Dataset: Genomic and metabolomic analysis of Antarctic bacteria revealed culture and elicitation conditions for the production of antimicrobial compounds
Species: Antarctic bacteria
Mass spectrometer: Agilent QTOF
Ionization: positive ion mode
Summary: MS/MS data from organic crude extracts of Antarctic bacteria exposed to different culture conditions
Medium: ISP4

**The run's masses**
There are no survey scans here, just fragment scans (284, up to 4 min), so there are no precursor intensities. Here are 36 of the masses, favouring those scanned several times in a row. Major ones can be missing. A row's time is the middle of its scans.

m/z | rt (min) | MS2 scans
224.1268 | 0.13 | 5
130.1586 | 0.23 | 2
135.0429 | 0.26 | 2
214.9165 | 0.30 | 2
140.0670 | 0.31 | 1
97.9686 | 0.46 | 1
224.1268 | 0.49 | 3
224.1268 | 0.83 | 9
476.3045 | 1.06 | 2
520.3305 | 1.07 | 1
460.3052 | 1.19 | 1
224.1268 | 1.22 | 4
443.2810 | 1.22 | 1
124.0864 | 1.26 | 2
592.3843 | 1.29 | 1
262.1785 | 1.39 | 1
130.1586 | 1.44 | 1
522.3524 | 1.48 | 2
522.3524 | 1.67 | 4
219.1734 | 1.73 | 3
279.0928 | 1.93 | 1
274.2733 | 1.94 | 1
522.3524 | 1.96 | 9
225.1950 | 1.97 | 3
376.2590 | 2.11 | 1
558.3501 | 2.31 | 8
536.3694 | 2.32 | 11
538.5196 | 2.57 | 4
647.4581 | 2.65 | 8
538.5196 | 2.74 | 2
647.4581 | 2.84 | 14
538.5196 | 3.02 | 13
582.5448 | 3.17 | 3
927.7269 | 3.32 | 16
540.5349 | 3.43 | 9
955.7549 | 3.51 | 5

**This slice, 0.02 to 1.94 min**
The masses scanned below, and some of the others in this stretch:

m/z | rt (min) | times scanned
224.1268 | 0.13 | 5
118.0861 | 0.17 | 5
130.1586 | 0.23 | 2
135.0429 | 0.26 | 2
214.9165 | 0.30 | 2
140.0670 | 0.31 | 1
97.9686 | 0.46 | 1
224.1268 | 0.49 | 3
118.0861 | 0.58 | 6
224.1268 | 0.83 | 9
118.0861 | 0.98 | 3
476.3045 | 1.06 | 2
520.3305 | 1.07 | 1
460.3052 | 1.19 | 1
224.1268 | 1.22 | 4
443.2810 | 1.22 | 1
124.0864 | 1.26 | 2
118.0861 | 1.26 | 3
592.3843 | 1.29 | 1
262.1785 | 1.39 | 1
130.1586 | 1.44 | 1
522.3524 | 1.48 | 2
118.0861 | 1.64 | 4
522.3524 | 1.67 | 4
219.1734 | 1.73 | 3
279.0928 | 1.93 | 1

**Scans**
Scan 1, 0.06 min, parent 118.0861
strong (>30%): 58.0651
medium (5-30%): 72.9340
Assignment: Tentative composition C5H12NO2+. Estimated probability 0.90.
Fragment ions:
58.0651 C3H8N+ (C2H4O2 lost)

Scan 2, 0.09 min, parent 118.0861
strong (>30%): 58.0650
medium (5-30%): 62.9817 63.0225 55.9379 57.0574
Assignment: Ion formula C5H12NO2+; adduct and structure open. Estimated probability 1.00. Likely class: Carboxylic acids and derivatives.
Fragment ions:
58.0650 C3H8N+ (C2H4O2 lost)

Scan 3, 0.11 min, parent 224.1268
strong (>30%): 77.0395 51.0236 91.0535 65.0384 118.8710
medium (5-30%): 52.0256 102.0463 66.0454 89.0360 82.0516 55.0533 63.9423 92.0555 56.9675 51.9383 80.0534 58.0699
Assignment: Ion formula C12H18NO3+; adduct and structure open. A better scan would help confirm this. Estimated probability 0.98.
Fragment ions:
91.0535 C7H7+
77.0395 C6H5+
65.0384 C5H5+
55.0533 C4H7+
51.0236 C4H3+

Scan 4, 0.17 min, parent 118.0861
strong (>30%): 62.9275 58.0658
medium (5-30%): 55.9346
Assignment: Ion formula C5H12NO2+; adduct and structure open. Much of the strong signal is not assigned to this ion.

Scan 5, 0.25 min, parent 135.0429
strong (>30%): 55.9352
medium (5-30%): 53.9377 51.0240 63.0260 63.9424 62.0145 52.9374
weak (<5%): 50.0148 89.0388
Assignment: Tentative composition C8H7O2+. Much of the strong signal is not assigned to this ion.

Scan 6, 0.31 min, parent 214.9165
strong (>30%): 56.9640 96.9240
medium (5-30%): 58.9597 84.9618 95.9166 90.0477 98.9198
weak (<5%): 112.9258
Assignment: Reads as inorganic or metal-containing ion. Estimated probability 0.80.

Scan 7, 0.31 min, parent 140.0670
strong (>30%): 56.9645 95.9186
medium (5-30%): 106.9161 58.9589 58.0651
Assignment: Tentative composition C5H11NNaO2+. This ion alone may not settle the call. Much of the strong signal is not assigned to this ion.

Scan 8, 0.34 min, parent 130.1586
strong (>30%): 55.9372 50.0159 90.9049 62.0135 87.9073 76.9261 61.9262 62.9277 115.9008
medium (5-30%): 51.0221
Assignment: Tentative composition C8H20N+. Much of the strong signal is not assigned to this ion.

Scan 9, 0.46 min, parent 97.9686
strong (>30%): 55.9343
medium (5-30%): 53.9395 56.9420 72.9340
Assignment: Reads as inorganic or metal-containing ion. Estimated probability 0.80.

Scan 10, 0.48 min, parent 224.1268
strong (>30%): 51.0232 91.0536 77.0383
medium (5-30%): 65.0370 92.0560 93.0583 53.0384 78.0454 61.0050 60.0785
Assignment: Ion formula C12H18NO3+; adduct and structure open. A better scan would help confirm this. Estimated probability 0.97.
Fragment ions:
91.0536 C7H7+
77.0383 C6H5+
65.0370 C5H5+
53.0384 C4H5+
51.0232 C4H3+

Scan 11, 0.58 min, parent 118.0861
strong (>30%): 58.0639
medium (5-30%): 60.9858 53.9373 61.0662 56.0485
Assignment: Ion formula C5H12NO2+; adduct and structure open. Estimated probability 0.99.
Fragment ions:
61.0662 C3H9O+ (C2H3NO lost)
58.0639 C3H8N+ (C2H4O2 lost)
56.0485 C3H6N+ (C2H6O2 lost)

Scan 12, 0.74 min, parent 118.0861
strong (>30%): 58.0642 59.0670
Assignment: Ion formula C5H12NO2+; adduct and structure open. A better scan would help confirm this. Estimated probability 0.96.
Fragment ions:
58.0642 C3H8N+ (C2H4O2 lost)

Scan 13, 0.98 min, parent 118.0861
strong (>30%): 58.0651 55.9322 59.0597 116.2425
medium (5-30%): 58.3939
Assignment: Ion formula C5H12NO2+; adduct and structure open. Much of the strong signal is not assigned to this ion.

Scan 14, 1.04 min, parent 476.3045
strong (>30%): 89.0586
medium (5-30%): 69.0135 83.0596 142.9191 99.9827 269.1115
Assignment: [M+NH4]+ of C20H42O11, probably decaethylene glycol, OCCOCCOCCOCCOCCOCCOCCOCCOCCOCCO. A better scan would help confirm this. Estimated probability 0.72.
Fragment ions:
89.0586 C4H9O2+ (piece *CCOCCO)
Structure candidates for C20H42O11 [M+NH4]+, most likely first:
decaethylene glycol, OCCOCCOCCOCCOCCOCCOCCOCCOCCOCCO, p=0.72
other, p=0.28

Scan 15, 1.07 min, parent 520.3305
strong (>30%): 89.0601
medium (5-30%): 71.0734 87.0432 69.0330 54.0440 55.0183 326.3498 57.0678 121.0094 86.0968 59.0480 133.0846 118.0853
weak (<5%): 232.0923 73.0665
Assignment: Tentative composition C22H50NO12+. Estimated probability 0.77.
Fragment ions:
133.0846 C6H13O3+
89.0601 C4H9O2+
87.0432 C4H7O2+
69.0330 C4H5O+
59.0480 C3H7O+
55.0183 C3H3O+

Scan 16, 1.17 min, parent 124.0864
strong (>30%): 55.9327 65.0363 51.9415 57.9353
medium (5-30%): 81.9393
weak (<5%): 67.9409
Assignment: Reads as inorganic or metal-containing ion. Estimated probability 0.80.

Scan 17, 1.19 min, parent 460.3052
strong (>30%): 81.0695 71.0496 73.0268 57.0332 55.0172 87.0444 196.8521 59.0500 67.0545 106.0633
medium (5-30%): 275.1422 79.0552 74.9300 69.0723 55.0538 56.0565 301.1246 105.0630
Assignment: Low-mass fragments fit 87.0444 C4H7O2+, 79.0552 C6H7+, 73.0268 C3H5O2+, 67.0545 C5H7+, 59.0500 C3H7O+, 57.0332 C3H5O+, 55.0538 C4H7+, 55.0172 C3H3O+. Candidate ion formulas, none certain: C27H42NO5+, score 0.40. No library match.

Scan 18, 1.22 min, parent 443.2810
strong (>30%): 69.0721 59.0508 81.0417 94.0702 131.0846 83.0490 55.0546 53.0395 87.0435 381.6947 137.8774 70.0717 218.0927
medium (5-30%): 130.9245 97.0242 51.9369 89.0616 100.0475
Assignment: Low-mass fragments fit 87.0435 C4H7O2+, 55.0546 C4H7+, 53.0395 C4H5+. Formula: undetermined. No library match.

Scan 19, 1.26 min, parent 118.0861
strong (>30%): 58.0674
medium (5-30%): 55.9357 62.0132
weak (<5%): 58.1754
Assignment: Ion formula C5H12NO2+; adduct and structure open. A better scan would help confirm this. Much of the strong signal is not assigned to this ion.

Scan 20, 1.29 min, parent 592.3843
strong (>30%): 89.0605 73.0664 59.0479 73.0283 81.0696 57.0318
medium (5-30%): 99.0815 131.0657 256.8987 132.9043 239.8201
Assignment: Low-mass fragments fit 99.0815 C6H11O+, 89.0605 C4H9O2+, 73.0283 C3H5O2+, 59.0479 C3H7O+, 57.0318 C3H5O+. Commonly read as 89.0605 (polyethylene glycol unit), though other structures fit. Formula: undetermined. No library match.

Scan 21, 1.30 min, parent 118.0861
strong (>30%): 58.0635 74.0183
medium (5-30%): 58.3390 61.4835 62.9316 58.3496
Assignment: Ion formula C5H12NO2+; adduct and structure open. Estimated probability 0.96.
Fragment ions:
58.0635 C3H8N+ (C2H4O2 lost)

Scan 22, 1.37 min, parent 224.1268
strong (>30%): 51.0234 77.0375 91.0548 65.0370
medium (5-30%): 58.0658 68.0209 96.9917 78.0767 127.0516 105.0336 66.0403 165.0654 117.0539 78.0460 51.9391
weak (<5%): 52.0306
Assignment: Ion formula C12H18NO3+; adduct and structure open. Estimated probability 1.00.
Fragment ions:
117.0539 C5H9O3+
105.0336 C7H5O+
96.9917 C4HO3+
91.0548 C7H7+
77.0375 C6H5+
65.0370 C5H5+
58.0658 C3H8N+
51.0234 C4H3+

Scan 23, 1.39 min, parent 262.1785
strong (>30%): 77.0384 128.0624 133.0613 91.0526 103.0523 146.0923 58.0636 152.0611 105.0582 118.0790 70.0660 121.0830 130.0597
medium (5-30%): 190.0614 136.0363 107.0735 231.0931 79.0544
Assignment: Likely formula C16H23NO2 ([M+H]+, ion C16H24NO2+). Estimated probability 0.90.
Fragment ions:
103.0523 C8H7+
91.0526 C7H7+
79.0544 C6H7+
77.0384 C6H5+
70.0660 C4H8N+
58.0636 C3H8N+
Structure candidates for C16H23NO2 [M+H]+, most likely first:
Bufuralol, CCc1cccc2cc(C(O)CNC(C)(C)C)oc12, p=0.26
other, p=0.74

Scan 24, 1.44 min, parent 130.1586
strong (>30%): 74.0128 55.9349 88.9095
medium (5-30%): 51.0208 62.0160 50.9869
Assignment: Tentative composition C8H20N+. Much of the strong signal is not assigned to this ion.

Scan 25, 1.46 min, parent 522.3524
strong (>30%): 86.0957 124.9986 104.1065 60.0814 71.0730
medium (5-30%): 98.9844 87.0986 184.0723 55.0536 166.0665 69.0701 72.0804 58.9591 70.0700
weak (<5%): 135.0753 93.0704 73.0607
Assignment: Tentative: LPC 18:1 (C26H53NO7P, [M]+). Compound class: lysophosphatidylcholine.
Fragment ions:
184.0723 C5H15NO4P+
124.9986 C2H6O4P+
104.1065 C5H14NO+
98.9844 H4O4P+
93.0704 C7H9+
86.0957 C5H12N+
69.0701 C5H9+
60.0814 C3H10N+
55.0536 C4H7+

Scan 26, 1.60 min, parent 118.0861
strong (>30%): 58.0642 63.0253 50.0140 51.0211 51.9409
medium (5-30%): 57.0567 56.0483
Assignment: Tentative composition C5H12NO2+. Estimated probability 0.67.
Fragment ions:
58.0642 C3H8N+ (C2H4O2 lost)
56.0483 C3H6N+ (C2H6O2 lost)
51.0211 C4H3+

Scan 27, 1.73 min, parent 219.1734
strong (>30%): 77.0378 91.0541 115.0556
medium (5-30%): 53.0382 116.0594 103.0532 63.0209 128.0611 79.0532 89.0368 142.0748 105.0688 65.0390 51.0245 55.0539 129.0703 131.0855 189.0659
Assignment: Ion formula C15H23O+; adduct and structure open. Estimated probability 0.99.
Fragment ions:
131.0855 C10H11+ (C5H12O lost)
105.0688 C8H9+
103.0532 C8H7+
91.0541 C7H7+
89.0368 C7H5+
79.0532 C6H7+
77.0378 C6H5+
65.0390 C5H5+
55.0539 C4H7+
53.0382 C4H5+

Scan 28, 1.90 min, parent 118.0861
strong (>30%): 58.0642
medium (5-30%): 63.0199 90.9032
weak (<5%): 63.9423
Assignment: Ion formula C5H12NO2+; adduct and structure open. Estimated probability 0.97.
Fragment ions:
58.0642 C3H8N+ (C2H4O2 lost)

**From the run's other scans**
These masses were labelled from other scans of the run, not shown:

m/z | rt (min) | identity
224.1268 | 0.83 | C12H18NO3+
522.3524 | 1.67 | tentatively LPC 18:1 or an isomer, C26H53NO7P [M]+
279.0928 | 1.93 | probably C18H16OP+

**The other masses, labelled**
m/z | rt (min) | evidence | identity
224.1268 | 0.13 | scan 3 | probably C12H18NO3+
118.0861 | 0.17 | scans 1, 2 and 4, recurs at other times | tentatively C5H12NO2+ (perhaps background, or a peak's tail)
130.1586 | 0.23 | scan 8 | tentatively C8H20N+ (the spectrum may be mixed)
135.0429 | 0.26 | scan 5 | tentatively C8H7O2+ (the spectrum may be mixed)
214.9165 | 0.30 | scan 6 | probably an inorganic or metal-containing ion
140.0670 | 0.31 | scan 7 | tentatively C5H11NNaO2+ (the spectrum may be mixed)
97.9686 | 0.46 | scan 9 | probably an inorganic or metal-containing ion
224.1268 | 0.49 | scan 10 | probably C12H18NO3+
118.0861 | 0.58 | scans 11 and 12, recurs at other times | C5H12NO2+ (perhaps background, or a peak's tail)
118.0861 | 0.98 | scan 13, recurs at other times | probably C5H12NO2+ (the spectrum may be mixed) (perhaps background, or a peak's tail)
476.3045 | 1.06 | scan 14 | likely decaethylene glycol, C20H42O11 [M+NH4]+, usually a lab contaminant
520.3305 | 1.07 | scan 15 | tentatively C22H50NO12+
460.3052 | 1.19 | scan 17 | no label
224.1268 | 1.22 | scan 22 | C12H18NO3+
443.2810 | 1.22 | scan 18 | no label
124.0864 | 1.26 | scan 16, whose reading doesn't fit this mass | no label
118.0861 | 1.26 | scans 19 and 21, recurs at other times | probably C5H12NO2+ (the spectrum may be mixed) (perhaps background, or a peak's tail)
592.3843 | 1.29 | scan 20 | no label
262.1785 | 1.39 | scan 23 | probably C16H23NO2 [M+H]+
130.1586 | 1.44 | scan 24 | tentatively C8H20N+ (the spectrum may be mixed)
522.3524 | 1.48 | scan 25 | tentatively LPC 18:1 or an isomer, C26H53NO7P [M]+
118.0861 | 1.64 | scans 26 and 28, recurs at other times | tentatively C5H12NO2+ (perhaps background, or a peak's tail)
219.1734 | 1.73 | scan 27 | C15H23O+